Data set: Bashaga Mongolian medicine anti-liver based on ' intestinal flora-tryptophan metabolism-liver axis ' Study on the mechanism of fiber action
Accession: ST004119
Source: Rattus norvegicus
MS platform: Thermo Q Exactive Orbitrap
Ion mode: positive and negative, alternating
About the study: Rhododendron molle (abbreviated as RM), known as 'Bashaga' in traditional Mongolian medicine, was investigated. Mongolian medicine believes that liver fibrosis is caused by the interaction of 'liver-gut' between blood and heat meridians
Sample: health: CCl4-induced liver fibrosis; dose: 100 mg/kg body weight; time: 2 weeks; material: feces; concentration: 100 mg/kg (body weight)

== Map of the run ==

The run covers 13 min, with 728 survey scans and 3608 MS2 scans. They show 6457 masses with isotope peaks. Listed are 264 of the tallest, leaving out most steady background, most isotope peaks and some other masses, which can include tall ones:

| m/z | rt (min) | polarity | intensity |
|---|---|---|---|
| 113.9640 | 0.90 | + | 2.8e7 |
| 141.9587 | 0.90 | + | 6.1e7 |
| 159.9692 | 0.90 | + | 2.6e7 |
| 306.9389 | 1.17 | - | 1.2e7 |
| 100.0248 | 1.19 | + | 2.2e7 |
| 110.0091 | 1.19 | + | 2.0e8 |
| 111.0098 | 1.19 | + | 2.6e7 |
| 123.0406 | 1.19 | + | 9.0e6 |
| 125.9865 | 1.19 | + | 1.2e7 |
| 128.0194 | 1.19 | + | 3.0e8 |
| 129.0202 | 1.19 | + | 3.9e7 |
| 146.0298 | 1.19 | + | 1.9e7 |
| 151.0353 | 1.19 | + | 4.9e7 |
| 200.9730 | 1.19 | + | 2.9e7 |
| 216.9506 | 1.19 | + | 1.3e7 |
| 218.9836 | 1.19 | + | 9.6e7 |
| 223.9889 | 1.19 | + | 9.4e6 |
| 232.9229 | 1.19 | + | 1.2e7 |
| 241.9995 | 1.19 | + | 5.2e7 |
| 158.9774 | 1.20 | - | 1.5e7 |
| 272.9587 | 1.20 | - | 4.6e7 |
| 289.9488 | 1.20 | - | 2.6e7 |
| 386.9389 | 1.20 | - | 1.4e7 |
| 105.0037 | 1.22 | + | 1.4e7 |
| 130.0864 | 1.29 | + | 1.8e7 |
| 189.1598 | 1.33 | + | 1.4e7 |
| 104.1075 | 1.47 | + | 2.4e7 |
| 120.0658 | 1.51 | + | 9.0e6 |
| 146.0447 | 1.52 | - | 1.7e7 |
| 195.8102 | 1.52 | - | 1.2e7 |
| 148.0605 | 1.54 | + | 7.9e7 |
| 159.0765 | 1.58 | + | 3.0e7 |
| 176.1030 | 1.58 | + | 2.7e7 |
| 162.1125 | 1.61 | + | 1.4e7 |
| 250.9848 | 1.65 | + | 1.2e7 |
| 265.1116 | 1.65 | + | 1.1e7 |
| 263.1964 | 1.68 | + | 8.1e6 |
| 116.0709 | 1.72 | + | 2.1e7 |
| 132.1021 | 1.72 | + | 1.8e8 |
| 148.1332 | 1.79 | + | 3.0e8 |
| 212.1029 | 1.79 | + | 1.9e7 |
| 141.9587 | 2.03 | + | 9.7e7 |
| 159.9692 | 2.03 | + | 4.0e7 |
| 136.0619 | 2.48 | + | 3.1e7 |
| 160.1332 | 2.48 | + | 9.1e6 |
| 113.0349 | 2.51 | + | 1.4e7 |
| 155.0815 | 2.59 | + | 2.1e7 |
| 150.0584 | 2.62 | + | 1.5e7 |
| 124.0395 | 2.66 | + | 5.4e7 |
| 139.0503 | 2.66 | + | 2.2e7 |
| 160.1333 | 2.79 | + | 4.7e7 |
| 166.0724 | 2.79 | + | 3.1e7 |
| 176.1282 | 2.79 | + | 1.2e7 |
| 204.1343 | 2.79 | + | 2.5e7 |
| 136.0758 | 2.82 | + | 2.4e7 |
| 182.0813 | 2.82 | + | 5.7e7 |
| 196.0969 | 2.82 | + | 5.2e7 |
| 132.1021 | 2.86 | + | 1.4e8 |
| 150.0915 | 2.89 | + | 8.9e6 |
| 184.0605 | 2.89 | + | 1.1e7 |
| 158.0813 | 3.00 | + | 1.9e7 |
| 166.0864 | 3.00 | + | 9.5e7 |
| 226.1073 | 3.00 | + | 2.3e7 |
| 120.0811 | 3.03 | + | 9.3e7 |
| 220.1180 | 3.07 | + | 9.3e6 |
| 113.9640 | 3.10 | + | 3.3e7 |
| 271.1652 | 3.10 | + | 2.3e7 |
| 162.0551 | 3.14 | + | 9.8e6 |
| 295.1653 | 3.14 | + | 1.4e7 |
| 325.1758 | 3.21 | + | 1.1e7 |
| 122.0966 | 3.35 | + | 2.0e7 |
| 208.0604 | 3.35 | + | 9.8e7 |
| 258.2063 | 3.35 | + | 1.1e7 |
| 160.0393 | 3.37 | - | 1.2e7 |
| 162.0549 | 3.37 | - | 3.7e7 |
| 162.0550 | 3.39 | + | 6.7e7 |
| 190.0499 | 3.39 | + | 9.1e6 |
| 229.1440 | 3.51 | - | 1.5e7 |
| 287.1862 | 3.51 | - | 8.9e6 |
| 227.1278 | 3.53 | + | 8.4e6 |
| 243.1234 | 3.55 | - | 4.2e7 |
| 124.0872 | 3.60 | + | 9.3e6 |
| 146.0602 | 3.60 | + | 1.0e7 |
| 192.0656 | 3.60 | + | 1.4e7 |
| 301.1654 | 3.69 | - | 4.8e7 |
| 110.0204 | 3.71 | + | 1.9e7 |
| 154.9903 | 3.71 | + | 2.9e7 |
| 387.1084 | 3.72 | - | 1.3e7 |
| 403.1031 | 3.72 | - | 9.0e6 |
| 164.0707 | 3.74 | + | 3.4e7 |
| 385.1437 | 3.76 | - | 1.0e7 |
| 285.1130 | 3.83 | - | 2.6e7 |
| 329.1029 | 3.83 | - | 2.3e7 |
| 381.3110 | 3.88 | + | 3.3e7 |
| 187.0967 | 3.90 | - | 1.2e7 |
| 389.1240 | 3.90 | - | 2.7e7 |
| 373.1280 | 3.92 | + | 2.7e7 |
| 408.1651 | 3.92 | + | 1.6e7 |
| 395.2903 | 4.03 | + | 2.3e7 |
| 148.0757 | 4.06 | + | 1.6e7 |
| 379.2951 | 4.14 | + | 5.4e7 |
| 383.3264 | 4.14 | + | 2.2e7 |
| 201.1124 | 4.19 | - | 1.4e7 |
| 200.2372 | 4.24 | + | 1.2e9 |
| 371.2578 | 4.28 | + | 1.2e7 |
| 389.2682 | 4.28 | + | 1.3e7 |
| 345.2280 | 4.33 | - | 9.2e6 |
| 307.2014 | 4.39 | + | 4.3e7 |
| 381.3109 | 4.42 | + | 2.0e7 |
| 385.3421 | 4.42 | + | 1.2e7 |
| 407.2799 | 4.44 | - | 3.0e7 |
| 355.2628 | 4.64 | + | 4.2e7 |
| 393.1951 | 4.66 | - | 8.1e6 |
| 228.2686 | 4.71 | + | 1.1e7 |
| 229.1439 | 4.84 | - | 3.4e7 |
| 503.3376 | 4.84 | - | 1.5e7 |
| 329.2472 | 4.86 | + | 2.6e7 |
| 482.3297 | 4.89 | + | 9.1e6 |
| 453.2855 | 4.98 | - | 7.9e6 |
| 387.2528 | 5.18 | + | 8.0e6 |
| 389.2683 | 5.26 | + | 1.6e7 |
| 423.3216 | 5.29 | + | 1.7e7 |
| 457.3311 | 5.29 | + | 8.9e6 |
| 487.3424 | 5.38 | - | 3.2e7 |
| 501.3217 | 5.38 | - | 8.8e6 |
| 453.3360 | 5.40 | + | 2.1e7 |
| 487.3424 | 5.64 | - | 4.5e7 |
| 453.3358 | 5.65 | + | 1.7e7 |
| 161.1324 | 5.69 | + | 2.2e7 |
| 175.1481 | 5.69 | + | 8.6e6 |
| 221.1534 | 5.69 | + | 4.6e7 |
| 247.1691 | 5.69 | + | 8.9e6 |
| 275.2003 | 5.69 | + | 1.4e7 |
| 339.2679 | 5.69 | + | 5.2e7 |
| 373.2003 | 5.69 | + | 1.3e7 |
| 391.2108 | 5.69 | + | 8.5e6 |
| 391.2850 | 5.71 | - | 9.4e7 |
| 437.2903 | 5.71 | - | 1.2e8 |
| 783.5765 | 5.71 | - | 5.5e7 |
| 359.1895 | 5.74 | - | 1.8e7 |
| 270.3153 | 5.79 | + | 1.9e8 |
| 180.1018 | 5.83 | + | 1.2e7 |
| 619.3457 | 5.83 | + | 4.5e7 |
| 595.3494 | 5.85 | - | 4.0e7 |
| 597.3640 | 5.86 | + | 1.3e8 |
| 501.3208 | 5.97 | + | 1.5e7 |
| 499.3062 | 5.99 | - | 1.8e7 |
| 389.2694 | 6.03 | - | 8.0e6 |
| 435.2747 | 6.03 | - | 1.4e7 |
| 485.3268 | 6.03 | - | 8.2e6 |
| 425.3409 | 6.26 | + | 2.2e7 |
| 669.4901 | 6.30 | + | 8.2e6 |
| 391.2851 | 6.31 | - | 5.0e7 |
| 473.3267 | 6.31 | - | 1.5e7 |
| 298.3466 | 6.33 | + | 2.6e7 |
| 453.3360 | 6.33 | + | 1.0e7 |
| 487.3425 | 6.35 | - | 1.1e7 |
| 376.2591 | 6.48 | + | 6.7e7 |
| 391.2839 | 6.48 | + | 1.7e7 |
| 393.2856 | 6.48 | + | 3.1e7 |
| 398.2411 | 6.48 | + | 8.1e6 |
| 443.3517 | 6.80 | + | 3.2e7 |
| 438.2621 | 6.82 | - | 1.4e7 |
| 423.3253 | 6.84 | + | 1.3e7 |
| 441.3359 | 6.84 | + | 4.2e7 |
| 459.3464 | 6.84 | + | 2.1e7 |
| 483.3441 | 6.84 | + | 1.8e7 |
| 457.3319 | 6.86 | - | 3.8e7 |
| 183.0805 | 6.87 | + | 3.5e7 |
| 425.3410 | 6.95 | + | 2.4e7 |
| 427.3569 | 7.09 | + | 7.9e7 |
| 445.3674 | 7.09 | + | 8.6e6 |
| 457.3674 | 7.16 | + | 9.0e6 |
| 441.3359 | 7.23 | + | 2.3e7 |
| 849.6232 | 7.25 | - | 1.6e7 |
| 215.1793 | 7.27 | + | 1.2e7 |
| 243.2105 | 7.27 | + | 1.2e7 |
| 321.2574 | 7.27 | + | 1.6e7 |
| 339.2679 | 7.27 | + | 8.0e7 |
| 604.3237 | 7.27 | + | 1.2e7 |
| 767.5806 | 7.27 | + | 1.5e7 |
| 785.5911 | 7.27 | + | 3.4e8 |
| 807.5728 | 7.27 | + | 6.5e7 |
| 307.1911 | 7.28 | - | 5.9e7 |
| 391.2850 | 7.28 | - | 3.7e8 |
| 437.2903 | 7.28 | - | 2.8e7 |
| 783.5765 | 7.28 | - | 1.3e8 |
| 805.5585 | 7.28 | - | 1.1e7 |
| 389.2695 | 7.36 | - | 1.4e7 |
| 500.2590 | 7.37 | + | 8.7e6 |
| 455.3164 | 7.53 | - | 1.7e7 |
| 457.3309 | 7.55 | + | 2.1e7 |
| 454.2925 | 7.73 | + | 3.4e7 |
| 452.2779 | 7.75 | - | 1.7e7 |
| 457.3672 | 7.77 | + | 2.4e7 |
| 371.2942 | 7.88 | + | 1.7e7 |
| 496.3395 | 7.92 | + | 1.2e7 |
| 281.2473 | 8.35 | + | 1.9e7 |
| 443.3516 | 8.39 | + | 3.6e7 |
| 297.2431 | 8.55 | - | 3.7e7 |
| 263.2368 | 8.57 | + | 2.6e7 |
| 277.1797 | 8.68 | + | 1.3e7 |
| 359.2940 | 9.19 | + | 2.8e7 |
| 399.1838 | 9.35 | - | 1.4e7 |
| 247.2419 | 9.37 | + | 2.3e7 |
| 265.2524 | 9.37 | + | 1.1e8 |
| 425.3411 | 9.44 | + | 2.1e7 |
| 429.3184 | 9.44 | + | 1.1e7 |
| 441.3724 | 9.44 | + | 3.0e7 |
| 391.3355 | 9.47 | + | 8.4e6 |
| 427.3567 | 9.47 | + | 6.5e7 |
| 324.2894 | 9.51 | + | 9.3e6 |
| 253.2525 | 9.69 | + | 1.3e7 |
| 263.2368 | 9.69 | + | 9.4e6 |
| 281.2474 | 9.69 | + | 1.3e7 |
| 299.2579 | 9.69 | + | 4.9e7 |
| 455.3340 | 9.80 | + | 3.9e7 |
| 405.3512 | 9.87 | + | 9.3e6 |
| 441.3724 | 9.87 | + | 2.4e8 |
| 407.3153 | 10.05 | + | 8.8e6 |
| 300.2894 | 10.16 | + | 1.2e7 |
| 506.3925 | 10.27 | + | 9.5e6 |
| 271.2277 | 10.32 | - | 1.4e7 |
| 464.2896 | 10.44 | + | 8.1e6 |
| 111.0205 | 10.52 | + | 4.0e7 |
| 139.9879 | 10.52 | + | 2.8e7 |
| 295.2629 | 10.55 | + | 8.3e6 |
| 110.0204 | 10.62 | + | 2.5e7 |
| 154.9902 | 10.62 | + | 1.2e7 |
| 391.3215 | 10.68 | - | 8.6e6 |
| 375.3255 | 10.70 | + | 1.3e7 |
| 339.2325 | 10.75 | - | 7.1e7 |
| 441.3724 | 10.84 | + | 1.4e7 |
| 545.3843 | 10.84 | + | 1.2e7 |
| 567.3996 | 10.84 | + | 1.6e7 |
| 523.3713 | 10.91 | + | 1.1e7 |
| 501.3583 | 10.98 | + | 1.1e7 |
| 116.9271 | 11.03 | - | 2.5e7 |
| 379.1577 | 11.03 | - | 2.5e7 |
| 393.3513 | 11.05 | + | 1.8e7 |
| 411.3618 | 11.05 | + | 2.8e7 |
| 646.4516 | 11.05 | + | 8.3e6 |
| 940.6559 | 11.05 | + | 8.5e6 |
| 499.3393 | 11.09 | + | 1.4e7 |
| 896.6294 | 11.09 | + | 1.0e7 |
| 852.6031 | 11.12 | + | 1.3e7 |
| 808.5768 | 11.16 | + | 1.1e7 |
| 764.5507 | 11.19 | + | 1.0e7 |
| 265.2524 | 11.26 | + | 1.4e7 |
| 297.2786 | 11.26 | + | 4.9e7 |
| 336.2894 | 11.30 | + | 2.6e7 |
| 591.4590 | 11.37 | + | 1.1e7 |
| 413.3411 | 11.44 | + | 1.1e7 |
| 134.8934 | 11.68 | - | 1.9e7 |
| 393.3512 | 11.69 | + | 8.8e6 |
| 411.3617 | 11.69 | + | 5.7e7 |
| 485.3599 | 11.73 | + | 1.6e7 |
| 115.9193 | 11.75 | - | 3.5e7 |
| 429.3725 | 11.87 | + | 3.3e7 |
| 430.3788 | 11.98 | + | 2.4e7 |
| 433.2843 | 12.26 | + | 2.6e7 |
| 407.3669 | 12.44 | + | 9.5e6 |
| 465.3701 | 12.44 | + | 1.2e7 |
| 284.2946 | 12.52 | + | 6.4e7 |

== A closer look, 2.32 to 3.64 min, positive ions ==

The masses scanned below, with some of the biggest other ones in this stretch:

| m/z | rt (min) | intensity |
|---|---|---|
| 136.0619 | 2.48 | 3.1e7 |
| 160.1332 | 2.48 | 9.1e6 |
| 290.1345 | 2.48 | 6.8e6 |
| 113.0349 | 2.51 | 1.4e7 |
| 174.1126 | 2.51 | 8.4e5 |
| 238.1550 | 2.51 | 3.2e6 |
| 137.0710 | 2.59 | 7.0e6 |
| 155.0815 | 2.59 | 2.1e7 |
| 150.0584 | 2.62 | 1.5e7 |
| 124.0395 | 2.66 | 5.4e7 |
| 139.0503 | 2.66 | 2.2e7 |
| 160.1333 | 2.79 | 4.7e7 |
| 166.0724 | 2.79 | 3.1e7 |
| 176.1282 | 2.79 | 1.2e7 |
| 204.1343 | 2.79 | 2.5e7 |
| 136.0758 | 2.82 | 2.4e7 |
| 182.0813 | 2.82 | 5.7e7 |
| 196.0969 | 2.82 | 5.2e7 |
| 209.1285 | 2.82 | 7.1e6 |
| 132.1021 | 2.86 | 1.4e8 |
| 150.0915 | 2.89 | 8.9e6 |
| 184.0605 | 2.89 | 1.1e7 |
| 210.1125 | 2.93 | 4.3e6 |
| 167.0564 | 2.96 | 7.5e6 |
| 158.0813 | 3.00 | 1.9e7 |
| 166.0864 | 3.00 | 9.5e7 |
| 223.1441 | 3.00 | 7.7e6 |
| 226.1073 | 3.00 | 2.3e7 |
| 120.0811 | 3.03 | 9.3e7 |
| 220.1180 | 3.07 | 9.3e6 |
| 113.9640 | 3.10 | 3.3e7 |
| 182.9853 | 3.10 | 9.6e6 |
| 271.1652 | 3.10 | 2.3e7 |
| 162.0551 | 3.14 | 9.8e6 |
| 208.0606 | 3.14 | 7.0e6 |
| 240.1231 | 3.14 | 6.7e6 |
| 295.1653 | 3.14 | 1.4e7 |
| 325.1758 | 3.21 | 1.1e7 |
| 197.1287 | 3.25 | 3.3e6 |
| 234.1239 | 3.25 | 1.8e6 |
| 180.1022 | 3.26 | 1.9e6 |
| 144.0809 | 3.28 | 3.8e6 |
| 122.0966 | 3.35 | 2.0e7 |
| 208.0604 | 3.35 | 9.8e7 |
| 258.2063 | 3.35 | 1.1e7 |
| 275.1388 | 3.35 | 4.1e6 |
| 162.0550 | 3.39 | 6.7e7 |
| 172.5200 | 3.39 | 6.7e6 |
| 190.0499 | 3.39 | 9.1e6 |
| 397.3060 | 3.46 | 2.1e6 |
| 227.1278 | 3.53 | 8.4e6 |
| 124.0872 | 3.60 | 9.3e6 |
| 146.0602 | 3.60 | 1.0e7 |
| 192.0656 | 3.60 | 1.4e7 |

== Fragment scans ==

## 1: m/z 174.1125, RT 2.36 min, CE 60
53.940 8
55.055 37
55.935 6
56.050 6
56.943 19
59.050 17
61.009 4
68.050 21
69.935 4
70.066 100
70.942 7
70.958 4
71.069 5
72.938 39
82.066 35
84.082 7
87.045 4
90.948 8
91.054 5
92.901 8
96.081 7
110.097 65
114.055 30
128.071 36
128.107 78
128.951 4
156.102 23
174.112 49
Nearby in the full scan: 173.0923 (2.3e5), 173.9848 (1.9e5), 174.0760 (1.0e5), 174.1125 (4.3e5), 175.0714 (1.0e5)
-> Likely formula C8H15NO3 ([M+H]+, ion C8H16NO3+). (p = 0.97).
Peak formulas, by exact mass: 174.112 = C8H16NO3+ precursor; 156.102 = C8H14NO2+ (H2O lost); 128.107 = C7H14NO+ (CH2O2 lost); 128.071 = C6H10NO2+ (C2H6O lost); 114.055 = C5H8NO2+ (C3H8O lost); 110.097 = C7H12N+ (CH2O2 + H2O lost); 96.081 = C6H10N+ (C2H6O3 lost); 91.054 = C7H7+; 87.045 = C4H7O2+ (C4H9NO lost); 84.082 = C5H10N+ (C3H6O3 lost); 82.066 = C5H8N+ (C3H8O3 lost); 70.066 = C4H8N+ (C4H8O3 lost); 68.050 = C4H6N+ (C4H10O3 lost); 59.050 = C3H7O+ (C5H9NO2 lost); 56.050 = C3H6N+ (C5H10O3 lost); 55.055 = C4H7+ (C4H9NO3 lost)

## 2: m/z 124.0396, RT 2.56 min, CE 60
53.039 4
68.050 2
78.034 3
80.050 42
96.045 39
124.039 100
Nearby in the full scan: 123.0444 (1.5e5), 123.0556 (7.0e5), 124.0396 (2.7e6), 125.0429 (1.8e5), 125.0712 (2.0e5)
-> Level 2: nicotinic acid | C6H5NO2 | [M+H]+ | O=C(O)c1cccnc1 Could also be Isonicotinic acid (O=C(O)c1ccncc1).
Peak formulas, by exact mass: 124.039 = C6H6NO2+ precursor; 96.045 = C5H6NO+ (CO lost); 80.050 = C5H6N+ (CO2 lost); 78.034 = C5H4N+ (CH2O2 lost); 68.050 = C4H6N+ (C2O2 lost); 53.039 = C4H5+ (C2HNO2 lost)

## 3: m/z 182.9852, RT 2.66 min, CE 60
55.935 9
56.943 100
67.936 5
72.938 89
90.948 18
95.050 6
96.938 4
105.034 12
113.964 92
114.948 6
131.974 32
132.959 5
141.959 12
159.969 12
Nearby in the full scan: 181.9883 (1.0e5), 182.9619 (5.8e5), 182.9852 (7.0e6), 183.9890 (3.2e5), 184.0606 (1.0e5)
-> Likely inorganic or metal-containing ion. (p = 0.80)

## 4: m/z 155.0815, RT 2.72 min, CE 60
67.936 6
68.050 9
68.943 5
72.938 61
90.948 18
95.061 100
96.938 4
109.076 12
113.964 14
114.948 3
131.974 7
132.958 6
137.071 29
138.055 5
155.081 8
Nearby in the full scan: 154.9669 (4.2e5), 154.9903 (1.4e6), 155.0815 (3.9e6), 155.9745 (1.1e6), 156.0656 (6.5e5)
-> Ion formula C7H11N2O2+; adduct and structure open. This ion alone may not settle the call. (p = 0.98).
Peak formulas, by exact mass: 155.081 = C7H11N2O2+ precursor; 138.055 = C7H8NO2+ (NH3 lost); 137.071 = C7H9N2O+ (H2O lost); 109.076 = C6H9N2+ (CH2O2 lost); 95.061 = C5H7N2+ (C2H4O2 lost); 68.050 = C4H6N+ (C3H5NO2 lost)

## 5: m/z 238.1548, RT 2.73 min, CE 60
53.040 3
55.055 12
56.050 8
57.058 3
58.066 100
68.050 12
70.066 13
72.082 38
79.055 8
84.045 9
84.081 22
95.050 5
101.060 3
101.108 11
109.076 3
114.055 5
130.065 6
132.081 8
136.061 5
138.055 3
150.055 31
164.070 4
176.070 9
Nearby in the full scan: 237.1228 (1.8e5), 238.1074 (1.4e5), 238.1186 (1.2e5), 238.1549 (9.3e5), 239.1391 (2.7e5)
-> Likely formula C12H19N3O2 ([M+H]+, ion C12H20N3O2+). (p = 0.95).
Peak formulas, by exact mass: 150.055 = C8H8NO2+ (C4H12N2 lost); 132.081 = C9H10N+ (C3H10N2O2 lost); 130.065 = C9H8N+; 114.055 = C5H8NO2+ (C7H12N2 lost); 101.108 = C5H13N2+ (C7H7NO2 lost); 95.050 = C6H7O+ (C6H13N3O lost); 84.081 = C5H10N+ (C7H10N2O2 lost); 84.045 = C4H6NO+ (C8H14N2O lost); 79.055 = C6H7+ (C6H13N3O2 lost); 72.082 = C4H10N+ (C8H10N2O2 lost); 70.066 = C4H8N+ (C8H12N2O2 lost); 68.050 = C4H6N+ (C8H14N2O2 lost); 58.066 = C3H8N+ (C9H12N2O2 lost); 56.050 = C3H6N+ (C9H14N2O2 lost); 55.055 = C4H7+ (C8H13N3O2 lost)

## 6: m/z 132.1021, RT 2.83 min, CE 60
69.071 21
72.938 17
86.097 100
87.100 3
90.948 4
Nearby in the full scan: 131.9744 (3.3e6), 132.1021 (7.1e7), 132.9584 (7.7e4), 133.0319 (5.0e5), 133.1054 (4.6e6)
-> [M+H]+ of C6H13NO2; a weak lead is Isoleucine, CCC(C)C(N)C(=O)O or something close to it. (p = 0.61).
Peak formulas, by exact mass: 86.097 = C5H12N+ (CH2O2 lost); 69.071 = C5H9+ (CH5NO2 lost)

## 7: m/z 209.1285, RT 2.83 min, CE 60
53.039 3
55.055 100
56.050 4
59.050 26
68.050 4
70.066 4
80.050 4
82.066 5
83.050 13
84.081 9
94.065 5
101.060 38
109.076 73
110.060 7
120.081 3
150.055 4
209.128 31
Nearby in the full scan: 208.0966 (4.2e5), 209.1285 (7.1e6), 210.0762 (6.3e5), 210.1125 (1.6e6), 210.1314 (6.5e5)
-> Best ion formula, uncertain: C11H17N2O2+. (p = 0.82).
Peak formulas, by exact mass: 209.128 = C11H17N2O2+ precursor; 110.060 = C6H8NO+ (C5H9NO lost); 109.076 = C6H9N2+ (C5H8O2 lost); 101.060 = C5H9O2+ (C6H8N2 lost); 94.065 = C6H8N+ (C5H9NO2 lost); 84.081 = C5H10N+ (C6H7NO2 lost); 83.050 = C5H7O+ (C6H10N2O lost); 82.066 = C5H8N+ (C6H9NO2 lost); 80.050 = C5H6N+ (C6H11NO2 lost); 59.050 = C3H7O+ (C8H10N2O lost); 56.050 = C3H6N+ (C8H11NO2 lost); 55.055 = C4H7+ (C7H10N2O2 lost)

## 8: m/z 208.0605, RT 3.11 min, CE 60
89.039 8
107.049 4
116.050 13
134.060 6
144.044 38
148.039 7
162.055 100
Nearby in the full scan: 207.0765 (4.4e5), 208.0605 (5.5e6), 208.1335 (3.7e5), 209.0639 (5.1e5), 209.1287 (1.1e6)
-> Likely formula C10H9NO4 ([M+H]+, ion C10H10NO4+). (p = 0.99). Likely class: Indoles and derivatives.
Ranked candidates for C10H9NO4 [M+H]+: 2-(7-hydroxy-2-oxo-1,3-dihydroindol-3-yl)acetic acid, O=C(O)CC1C(=O)Nc2c(O)cccc21, p=14%; 2-(6-hydroxy-2-oxo-1,3-dihydroindol-3-yl)acetic acid, O=C(O)CC1C(=O)Nc2cc(O)ccc21, p=5%; 2-(5-hydroxy-2-oxo-1,3-dihydroindol-3-yl)acetic acid, O=C(O)CC1C(=O)Nc2ccc(O)cc21 (in silico), p=3%; not listed, p=78%
Peak formulas, by exact mass: 162.055 = C9H8NO2+ (CH2O2 lost); 148.039 = C8H6NO2+ (C2H4O2 lost); 144.044 = C9H6NO+ (CH2O2 + H2O lost); 134.060 = C8H8NO+ (C2H2O3 lost); 116.050 = C8H6N+ (C2H4O4 lost); 89.039 = C7H5+ (C3H5NO4 lost)

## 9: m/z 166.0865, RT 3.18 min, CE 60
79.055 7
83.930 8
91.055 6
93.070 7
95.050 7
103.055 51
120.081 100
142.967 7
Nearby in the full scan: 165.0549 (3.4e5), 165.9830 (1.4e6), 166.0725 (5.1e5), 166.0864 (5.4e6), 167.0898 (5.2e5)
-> [M+H]+ of Phenylalanine (C9H11NO2); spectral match. NC(Cc1ccccc1)C(=O)O.
Peak formulas, by exact mass: 120.081 = C8H10N+ phenylalanine immonium; 103.055 = C8H7+ (CH5NO2 lost); 95.050 = C6H7O+ (C3H5NO lost); 93.070 = C7H9+ (*Cc1ccccc1); 91.055 = C7H7+ benzyl/tropylium; 79.055 = C6H7+ (*c1ccccc1)

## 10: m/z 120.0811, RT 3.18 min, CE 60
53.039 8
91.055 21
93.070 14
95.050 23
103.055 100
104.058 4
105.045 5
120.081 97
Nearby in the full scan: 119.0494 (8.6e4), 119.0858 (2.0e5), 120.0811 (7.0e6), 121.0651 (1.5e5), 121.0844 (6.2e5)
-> Comes out with scan 9, whose fragments include this mass, so it may be a piece broken off in the ion source. From this scan alone: Ion formula C8H10N+; adduct and structure open. May be an in-source fragment. (p = 1.00).
Peak formulas, by exact mass: 120.081 = C8H10N+ precursor; 103.055 = C8H7+ (NH3 lost); 93.070 = C7H9+ (HCN lost); 91.055 = C7H7+ (CH3N lost); 53.039 = C4H5+ (C4H5N lost)

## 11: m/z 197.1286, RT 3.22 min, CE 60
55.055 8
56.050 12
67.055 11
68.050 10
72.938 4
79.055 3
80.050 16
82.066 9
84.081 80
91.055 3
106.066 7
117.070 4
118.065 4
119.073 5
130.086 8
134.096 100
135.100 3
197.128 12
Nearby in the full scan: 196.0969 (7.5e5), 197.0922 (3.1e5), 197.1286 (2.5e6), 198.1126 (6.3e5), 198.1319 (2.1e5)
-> Likely formula C10H16N2O2 ([M+H]+, ion C10H17N2O2+). (p = 0.99). Likely class: Carboxylic acids and derivatives.
Ranked candidates for C10H16N2O2 [M+H]+: alpha-Amino-1H-pyrrole-1-hexanoic acid, NC(CCCCn1cccc1)C(=O)O, p=36%; C=CC#CNCCCCC(N)C(=O)O (in silico), p=8%; not listed, p=56%
Peak formulas, by exact mass: 197.128 = C10H17N2O2+ precursor; 134.096 = C9H12N+ (CH5NO2 lost); 130.086 = C6H12NO2+ (C4H5N lost); 106.066 = C7H8N+ (C3H9NO2 lost); 84.081 = C5H10N+ (C5H7NO2 lost); 82.066 = C5H8N+ (C5H9NO2 lost); 80.050 = C5H6N+ (C5H11NO2 lost); 68.050 = C4H6N+ (C6H11NO2 lost); 67.055 = C5H7+ (C5H10N2O2 lost); 56.050 = C3H6N+ (C7H11NO2 lost); 55.055 = C4H7+ (C6H10N2O2 lost)

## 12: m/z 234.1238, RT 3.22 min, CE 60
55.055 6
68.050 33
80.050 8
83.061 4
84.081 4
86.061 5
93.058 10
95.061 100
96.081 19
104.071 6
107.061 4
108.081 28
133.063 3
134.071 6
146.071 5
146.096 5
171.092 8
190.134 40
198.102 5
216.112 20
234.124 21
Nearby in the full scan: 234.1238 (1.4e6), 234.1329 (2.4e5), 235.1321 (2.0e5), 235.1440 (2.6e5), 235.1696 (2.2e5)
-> Likely formula C12H15N3O2 ([M+H]+, ion C12H16N3O2+). (p = 0.92).
Peak formulas, by exact mass: 234.124 = C12H16N3O2+ precursor; 190.134 = C11H16N3+ (CO2 lost); 171.092 = C11H11N2+ (CH5NO2 lost); 146.096 = C10H12N+ (C2H4N2O2 lost); 146.071 = C8H8N3+ (C4H8O2 lost); 108.081 = C7H10N+ (C5H6N2O2 lost); 104.071 = C4H10NO2+ (C8H6N2 lost); 96.081 = C6H10N+ (C6H6N2O2 lost); 95.061 = C5H7N2+ (C7H9NO2 lost); 93.058 = C6H7N+•; 86.061 = C4H8NO+ (C8H8N2O lost); 84.081 = C5H10N+ (C7H6N2O2 lost); 80.050 = C5H6N+ (C7H10N2O2 lost); 68.050 = C4H6N+ (C8H10N2O2 lost); 55.055 = C4H7+ (C8H9N3O2 lost)

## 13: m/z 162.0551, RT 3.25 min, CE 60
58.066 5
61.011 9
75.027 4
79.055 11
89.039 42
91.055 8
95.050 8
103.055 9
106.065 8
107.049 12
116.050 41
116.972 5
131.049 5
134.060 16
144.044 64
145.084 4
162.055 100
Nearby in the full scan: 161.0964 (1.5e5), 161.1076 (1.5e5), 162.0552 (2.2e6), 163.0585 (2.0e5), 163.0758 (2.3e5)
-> Likely formula C9H7NO2 ([M+H]+, ion C9H8NO2+). (p = 0.96).
Peak formulas, by exact mass: 162.055 = C9H8NO2+ precursor; 144.044 = C9H6NO+ (H2O lost); 134.060 = C8H8NO+ (CO lost); 116.050 = C8H6N+ (CH2O2 lost); 107.049 = C7H7O+ (C2HNO lost); 106.065 = C7H8N+ (C2O2 lost); 103.055 = C8H7+ (CHNO2 lost); 95.050 = C6H7O+ (C3HNO lost); 91.055 = C7H7+ (C2HNO2 lost); 89.039 = C7H5+ (C2H3NO2 lost); 79.055 = C6H7+ (C3HNO2 lost)

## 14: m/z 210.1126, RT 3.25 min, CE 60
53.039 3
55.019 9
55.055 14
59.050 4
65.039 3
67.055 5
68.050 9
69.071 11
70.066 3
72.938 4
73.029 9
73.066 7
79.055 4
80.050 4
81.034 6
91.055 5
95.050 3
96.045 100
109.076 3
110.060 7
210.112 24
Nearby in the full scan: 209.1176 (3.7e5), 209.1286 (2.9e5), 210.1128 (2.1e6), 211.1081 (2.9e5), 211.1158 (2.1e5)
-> Ion formula C11H16NO3+; adduct and structure open. (p = 0.97).
Peak formulas, by exact mass: 210.112 = C11H16NO3+ precursor; 110.060 = C6H8NO+ (C5H8O2 lost); 96.045 = C5H6NO+ (C6H10O2 lost); 91.055 = C7H7+ (C4H9NO3 lost); 81.034 = C5H5O+ (C6H11NO2 lost); 79.055 = C6H7+ (C5H9NO3 lost); 73.066 = C4H9O+ (C7H7NO2 lost); 73.029 = C3H5O2+ (C8H11NO lost); 69.071 = C5H9+ (C6H7NO3 lost); 68.050 = C4H6N+ (C7H10O3 lost); 67.055 = C5H7+ (C6H9NO3 lost); 59.050 = C3H7O+ (C8H9NO2 lost); 55.055 = C4H7+ (C7H9NO3 lost); 55.019 = C3H3O+ (C8H13NO2 lost)

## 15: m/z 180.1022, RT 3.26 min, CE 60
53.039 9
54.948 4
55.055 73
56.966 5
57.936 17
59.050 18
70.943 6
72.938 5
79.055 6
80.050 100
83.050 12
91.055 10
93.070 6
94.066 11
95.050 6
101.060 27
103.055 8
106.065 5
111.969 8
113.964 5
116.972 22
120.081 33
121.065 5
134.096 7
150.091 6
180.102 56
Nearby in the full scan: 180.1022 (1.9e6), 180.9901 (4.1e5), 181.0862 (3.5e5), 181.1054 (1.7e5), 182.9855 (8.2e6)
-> Ion formula C10H14NO2+; adduct and structure open. (p = 0.93).
Peak formulas, by exact mass: 180.102 = C10H14NO2+ precursor; 150.091 = C9H12NO+ (CH2O lost); 134.096 = C9H12N+ (CH2O2 lost); 121.065 = C8H9O+ (C2H5NO lost); 120.081 = C8H10N+ (C2H4O2 lost); 106.065 = C7H8N+ (C3H6O2 lost); 103.055 = C8H7+ (C2H7NO2 lost); 101.060 = C5H9O2+ (C5H5N lost); 95.050 = C6H7O+ (C4H7NO lost); 94.066 = C6H8N+ (C4H6O2 lost); 93.070 = C7H9+ (C3H5NO2 lost); 91.055 = C7H7+ (C3H7NO2 lost); 83.050 = C5H7O+ (C5H7NO lost); 80.050 = C5H6N+ (C5H8O2 lost); 79.055 = C6H7+ (C4H7NO2 lost); 59.050 = C3H7O+ (C7H7NO lost); 55.055 = C4H7+ (C6H7NO2 lost); 53.039 = C4H5+ (C6H9NO2 lost)

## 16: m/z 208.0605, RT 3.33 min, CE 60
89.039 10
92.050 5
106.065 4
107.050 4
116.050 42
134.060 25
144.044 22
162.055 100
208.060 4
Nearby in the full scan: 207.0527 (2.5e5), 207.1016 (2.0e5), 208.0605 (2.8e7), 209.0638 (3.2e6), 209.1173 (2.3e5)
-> Likely formula C10H9NO4 ([M+H]+, ion C10H10NO4+). (p = 0.99). Likely class: Indoles and derivatives.
Ranked candidates for C10H9NO4 [M+H]+: 2-(7-hydroxy-2-oxo-1,3-dihydroindol-3-yl)acetic acid, O=C(O)CC1C(=O)Nc2c(O)cccc21, p=14%; 2-(6-hydroxy-2-oxo-1,3-dihydroindol-3-yl)acetic acid, O=C(O)CC1C(=O)Nc2cc(O)ccc21, p=5%; 2-(5-hydroxy-2-oxo-1,3-dihydroindol-3-yl)acetic acid, O=C(O)CC1C(=O)Nc2ccc(O)cc21 (in silico), p=3%; not listed, p=78%
Peak formulas, by exact mass: 208.060 = C10H10NO4+ precursor; 162.055 = C9H8NO2+ (CH2O2 lost); 144.044 = C9H6NO+ (CH2O2 + H2O lost); 134.060 = C8H8NO+ (C2H2O3 lost); 116.050 = C8H6N+ (C2H4O4 lost); 92.050 = C6H6N+ (C4H4O4 lost); 89.039 = C7H5+ (C3H5NO4 lost)

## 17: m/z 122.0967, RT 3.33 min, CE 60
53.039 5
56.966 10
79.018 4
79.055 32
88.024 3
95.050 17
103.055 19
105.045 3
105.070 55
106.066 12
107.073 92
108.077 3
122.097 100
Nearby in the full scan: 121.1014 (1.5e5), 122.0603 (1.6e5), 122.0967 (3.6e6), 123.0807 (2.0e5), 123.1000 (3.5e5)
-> Likely formula C8H11N ([M+H]+, ion C8H12N+). (p = 1.00). Likely class: Benzene and substituted derivatives.
Ranked candidates for C8H11N [M+H]+: 2,5-Xylidine, Cc1ccc(C)c(N)c1, p=29%; 2,3-Xylidine, Cc1cccc(N)c1C, p=11%; 2,6-Xylidine, Cc1cccc(C)c1N, p=8%; 3,5-Xylidine, Cc1cc(C)cc(N)c1, p=6%; 2,4-Dimethylaniline, Cc1ccc(N)c(C)c1, p=5%; not listed, p=41%
Peak formulas, by exact mass: 122.097 = C8H12N+ precursor; 107.073 = C7H9N+•; 106.066 = C7H8N+ (CH4 lost); 105.070 = C8H9+ (NH3 lost); 79.055 = C6H7+ (C2H5N lost); 53.039 = C4H5+ (C4H7N lost)

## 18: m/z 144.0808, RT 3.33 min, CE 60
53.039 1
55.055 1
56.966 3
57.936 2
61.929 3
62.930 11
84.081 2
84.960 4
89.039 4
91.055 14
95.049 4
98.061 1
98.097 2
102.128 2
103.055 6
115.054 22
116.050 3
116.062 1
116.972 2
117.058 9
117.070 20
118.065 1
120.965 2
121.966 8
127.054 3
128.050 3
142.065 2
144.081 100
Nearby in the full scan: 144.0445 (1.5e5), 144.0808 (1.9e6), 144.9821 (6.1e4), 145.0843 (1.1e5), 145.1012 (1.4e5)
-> Ion formula C10H10N+; adduct and structure open. (p = 1.00).
Peak formulas, by exact mass: 144.081 = C10H10N+ precursor; 128.050 = C9H6N+ (CH4 lost); 127.054 = C10H7+ (NH3 lost); 118.065 = C8H8N+ (C2H2 lost); 117.070 = C9H9+ (HCN lost); 117.058 = C8H7N+•; 116.050 = C8H6N+ (C2H4 lost); 115.054 = C9H7+ (CH3N lost); 103.055 = C8H7+ (C2H3N lost); 91.055 = C7H7+ (C3H3N lost); 89.039 = C7H5+ (C3H5N lost); 55.055 = C4H7+ (C6H3N lost)

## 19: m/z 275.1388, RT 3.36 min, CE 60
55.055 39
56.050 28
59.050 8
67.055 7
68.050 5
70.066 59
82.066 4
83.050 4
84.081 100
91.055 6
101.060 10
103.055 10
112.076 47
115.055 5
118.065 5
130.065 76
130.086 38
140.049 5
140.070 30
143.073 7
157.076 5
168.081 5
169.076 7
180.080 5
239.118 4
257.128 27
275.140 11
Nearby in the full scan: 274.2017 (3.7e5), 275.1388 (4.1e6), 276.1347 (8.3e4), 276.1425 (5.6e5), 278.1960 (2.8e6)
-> Likely formula C15H18N2O3 ([M+H]+, ion C15H19N2O3+). (p = 0.98).
Ranked candidates for C15H18N2O3 [M+H]+: O=C(O)CCCCNCC(=O)c1c[nH]c2ccccc12 (in silico), p=22%; not listed, p=78%
Peak formulas, by exact mass: 275.140 = C15H19N2O3+ precursor; 169.076 = C11H9N2+ (C4H10O3 lost); 168.081 = C12H10N+ (C3H9NO3 lost); 157.076 = C10H9N2+ (C5H10O3 lost); 140.070 = C7H10NO2+ (C8H9NO lost); 140.049 = C10H6N+ (C5H13NO3 lost); 130.086 = C6H12NO2+ (C9H7NO lost); 130.065 = C9H8N+ (C6H11NO3 lost); 118.065 = C8H8N+ (C7H11NO3 lost); 115.055 = C9H7+ (C6H12N2O3 lost); 112.076 = C6H10NO+ (C9H9NO2 lost); 103.055 = C8H7+ (C7H12N2O3 lost); 101.060 = C5H9O2+ (C10H10N2O lost); 91.055 = C7H7+ (C8H12N2O3 lost); 84.081 = C5H10N+ (C10H9NO3 lost); 70.066 = C4H8N+; 68.050 = C4H6N+; 67.055 = C5H7+; 59.050 = C3H7O+; 56.050 = C3H6N+; 55.055 = C4H7+

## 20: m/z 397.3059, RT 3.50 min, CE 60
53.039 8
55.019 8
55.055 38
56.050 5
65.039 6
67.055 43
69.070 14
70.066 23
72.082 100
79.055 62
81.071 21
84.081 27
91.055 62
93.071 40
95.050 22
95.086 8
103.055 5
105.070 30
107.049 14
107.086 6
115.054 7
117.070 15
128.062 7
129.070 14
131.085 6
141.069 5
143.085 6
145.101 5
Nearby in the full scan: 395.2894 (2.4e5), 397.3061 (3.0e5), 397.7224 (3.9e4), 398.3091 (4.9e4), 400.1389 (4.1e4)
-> Likely formula C22H40N2O4 ([M+H]+, ion C22H41N2O4+). (p = 0.93).
Peak formulas, by exact mass: 145.101 = C11H13+; 131.085 = C10H11+; 129.070 = C10H9+; 117.070 = C9H9+; 115.054 = C9H7+; 107.086 = C8H11+; 107.049 = C7H7O+; 105.070 = C8H9+; 103.055 = C8H7+; 95.086 = C7H11+; 95.050 = C6H7O+; 93.071 = C7H9+; 91.055 = C7H7+; 84.081 = C5H10N+; 81.071 = C6H9+; 79.055 = C6H7+; 72.082 = C4H10N+; 70.066 = C4H8N+; 69.070 = C5H9+; 67.055 = C5H7+; 65.039 = C5H5+; 56.050 = C3H6N+; 55.055 = C4H7+; 55.019 = C3H3O+; 53.039 = C4H5+

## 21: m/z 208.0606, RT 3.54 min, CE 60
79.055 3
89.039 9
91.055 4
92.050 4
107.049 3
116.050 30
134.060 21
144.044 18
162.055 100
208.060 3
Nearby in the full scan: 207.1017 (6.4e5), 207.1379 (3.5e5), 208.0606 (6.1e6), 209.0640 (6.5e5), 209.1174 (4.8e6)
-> Likely formula C10H9NO4 ([M+H]+, ion C10H10NO4+). (p = 0.98).
Ranked candidates for C10H9NO4 [M+H]+: 2-(7-hydroxy-2-oxo-1,3-dihydroindol-3-yl)acetic acid, O=C(O)CC1C(=O)Nc2c(O)cccc21, p=14%; 2-(6-hydroxy-2-oxo-1,3-dihydroindol-3-yl)acetic acid, O=C(O)CC1C(=O)Nc2cc(O)ccc21, p=5%; 2-(5-hydroxy-2-oxo-1,3-dihydroindol-3-yl)acetic acid, O=C(O)CC1C(=O)Nc2ccc(O)cc21 (in silico), p=3%; not listed, p=78%
Peak formulas, by exact mass: 208.060 = C10H10NO4+ precursor; 162.055 = C9H8NO2+ (CH2O2 lost); 144.044 = C9H6NO+ (CH2O2 + H2O lost); 134.060 = C8H8NO+ (C2H2O3 lost); 116.050 = C8H6N+ (C2H4O4 lost); 92.050 = C6H6N+ (C4H4O4 lost); 91.055 = C7H7+ (C3H3NO4 lost); 89.039 = C7H5+ (C3H5NO4 lost)

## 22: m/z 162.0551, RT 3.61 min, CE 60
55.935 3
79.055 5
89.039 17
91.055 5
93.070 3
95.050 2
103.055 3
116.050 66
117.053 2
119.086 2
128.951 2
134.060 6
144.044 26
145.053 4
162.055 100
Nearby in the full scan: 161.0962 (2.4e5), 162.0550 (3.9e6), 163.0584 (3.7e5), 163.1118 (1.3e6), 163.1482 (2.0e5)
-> This mass peaks at the same time as that of scan 16, whose fragments include this mass, so it may be a piece formed before the scan. From this scan alone: Likely formula C9H7NO2 ([M+H]+, ion C9H8NO2+). (p = 0.97).
Peak formulas, by exact mass: 162.055 = C9H8NO2+ precursor; 144.044 = C9H6NO+ (H2O lost); 134.060 = C8H8NO+ (CO lost); 116.050 = C8H6N+ (CH2O2 lost); 103.055 = C8H7+ (CHNO2 lost); 91.055 = C7H7+ (C2HNO2 lost); 89.039 = C7H5+ (C2H3NO2 lost); 79.055 = C6H7+ (C3HNO2 lost)

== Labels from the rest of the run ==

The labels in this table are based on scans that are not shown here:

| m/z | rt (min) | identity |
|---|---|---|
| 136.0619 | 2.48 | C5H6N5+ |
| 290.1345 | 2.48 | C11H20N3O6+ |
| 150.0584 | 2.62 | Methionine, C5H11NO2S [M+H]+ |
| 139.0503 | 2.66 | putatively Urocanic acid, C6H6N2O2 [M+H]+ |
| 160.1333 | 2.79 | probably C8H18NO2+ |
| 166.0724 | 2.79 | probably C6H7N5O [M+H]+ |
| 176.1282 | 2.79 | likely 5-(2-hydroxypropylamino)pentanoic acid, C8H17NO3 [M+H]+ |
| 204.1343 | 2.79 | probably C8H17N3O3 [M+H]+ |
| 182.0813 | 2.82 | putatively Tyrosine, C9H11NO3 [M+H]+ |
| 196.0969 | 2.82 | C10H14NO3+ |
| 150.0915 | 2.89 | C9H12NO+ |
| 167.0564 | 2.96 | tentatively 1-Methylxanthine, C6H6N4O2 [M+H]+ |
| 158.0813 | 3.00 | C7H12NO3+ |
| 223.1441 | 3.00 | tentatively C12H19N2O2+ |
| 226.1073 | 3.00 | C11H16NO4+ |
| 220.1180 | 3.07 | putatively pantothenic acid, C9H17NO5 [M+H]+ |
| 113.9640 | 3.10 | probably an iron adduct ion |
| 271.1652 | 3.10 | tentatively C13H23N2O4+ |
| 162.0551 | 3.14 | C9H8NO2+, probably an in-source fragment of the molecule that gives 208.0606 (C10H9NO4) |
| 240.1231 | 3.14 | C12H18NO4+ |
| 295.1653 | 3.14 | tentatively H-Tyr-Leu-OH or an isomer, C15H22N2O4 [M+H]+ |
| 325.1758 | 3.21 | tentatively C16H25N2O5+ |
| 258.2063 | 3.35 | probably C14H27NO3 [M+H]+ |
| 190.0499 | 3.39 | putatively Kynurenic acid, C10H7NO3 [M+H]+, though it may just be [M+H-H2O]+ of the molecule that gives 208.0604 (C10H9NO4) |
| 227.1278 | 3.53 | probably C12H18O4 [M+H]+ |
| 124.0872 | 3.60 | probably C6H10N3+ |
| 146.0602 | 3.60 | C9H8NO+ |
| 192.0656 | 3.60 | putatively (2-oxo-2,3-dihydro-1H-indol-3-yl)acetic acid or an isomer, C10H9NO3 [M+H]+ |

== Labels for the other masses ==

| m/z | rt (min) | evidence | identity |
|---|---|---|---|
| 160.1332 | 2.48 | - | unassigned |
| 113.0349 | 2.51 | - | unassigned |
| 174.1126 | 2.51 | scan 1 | probably C8H15NO3 [M+H]+ |
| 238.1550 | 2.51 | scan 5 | probably C12H19N3O2 [M+H]+ |
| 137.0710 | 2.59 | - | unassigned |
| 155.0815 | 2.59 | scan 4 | probably C7H11N2O2+ |
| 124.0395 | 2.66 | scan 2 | putatively nicotinic acid or an isomer, C6H5NO2 [M+H]+ |
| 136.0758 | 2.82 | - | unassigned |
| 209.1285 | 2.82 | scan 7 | tentatively C11H17N2O2+ |
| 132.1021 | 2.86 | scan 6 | tentatively Isoleucine or an isomer, C6H13NO2 [M+H]+ |
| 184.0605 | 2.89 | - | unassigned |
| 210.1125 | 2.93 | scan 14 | C11H16NO3+ |
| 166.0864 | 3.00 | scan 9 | putatively Phenylalanine, C9H11NO2 [M+H]+ |
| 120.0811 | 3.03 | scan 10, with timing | C8H10N+, probably an in-source fragment of the molecule that gives 166.0864 (putatively Phenylalanine) |
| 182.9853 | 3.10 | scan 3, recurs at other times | probably an inorganic or metal-containing ion (perhaps background, or a peak's tail) |
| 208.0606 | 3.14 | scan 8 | probably C10H9NO4 [M+H]+ |
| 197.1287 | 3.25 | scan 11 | probably C10H16N2O2 [M+H]+ |
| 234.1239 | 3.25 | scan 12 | probably C12H15N3O2 [M+H]+ |
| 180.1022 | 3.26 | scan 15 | C10H14NO2+ |
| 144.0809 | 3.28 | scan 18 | C10H10N+ |
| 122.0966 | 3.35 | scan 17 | probably C8H11N [M+H]+ |
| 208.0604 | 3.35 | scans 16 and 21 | probably C10H9NO4 [M+H]+ |
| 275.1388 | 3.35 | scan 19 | probably C15H18N2O3 [M+H]+ |
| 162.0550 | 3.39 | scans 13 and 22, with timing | C9H8NO2+, probably an in-source fragment of the molecule that gives 208.0604 (C10H9NO4) |
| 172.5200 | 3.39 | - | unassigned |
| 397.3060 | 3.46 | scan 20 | probably C22H40N2O4 [M+H]+ |

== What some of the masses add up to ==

- At 3.00 min, 2 masses probably come from one molecule, putatively Phenylalanine (C9H11NO2): 166.0864 [M+H]+ and 120.0811 fragment.
- At 3.14 min, 2 masses probably come from one molecule, C10H9NO4: 208.0606 [M+H]+ and 162.0551 fragment.
- At 3.35 min, 2 masses probably come from one molecule, C10H9NO4: 208.0604 [M+H]+ and 162.0550 fragment.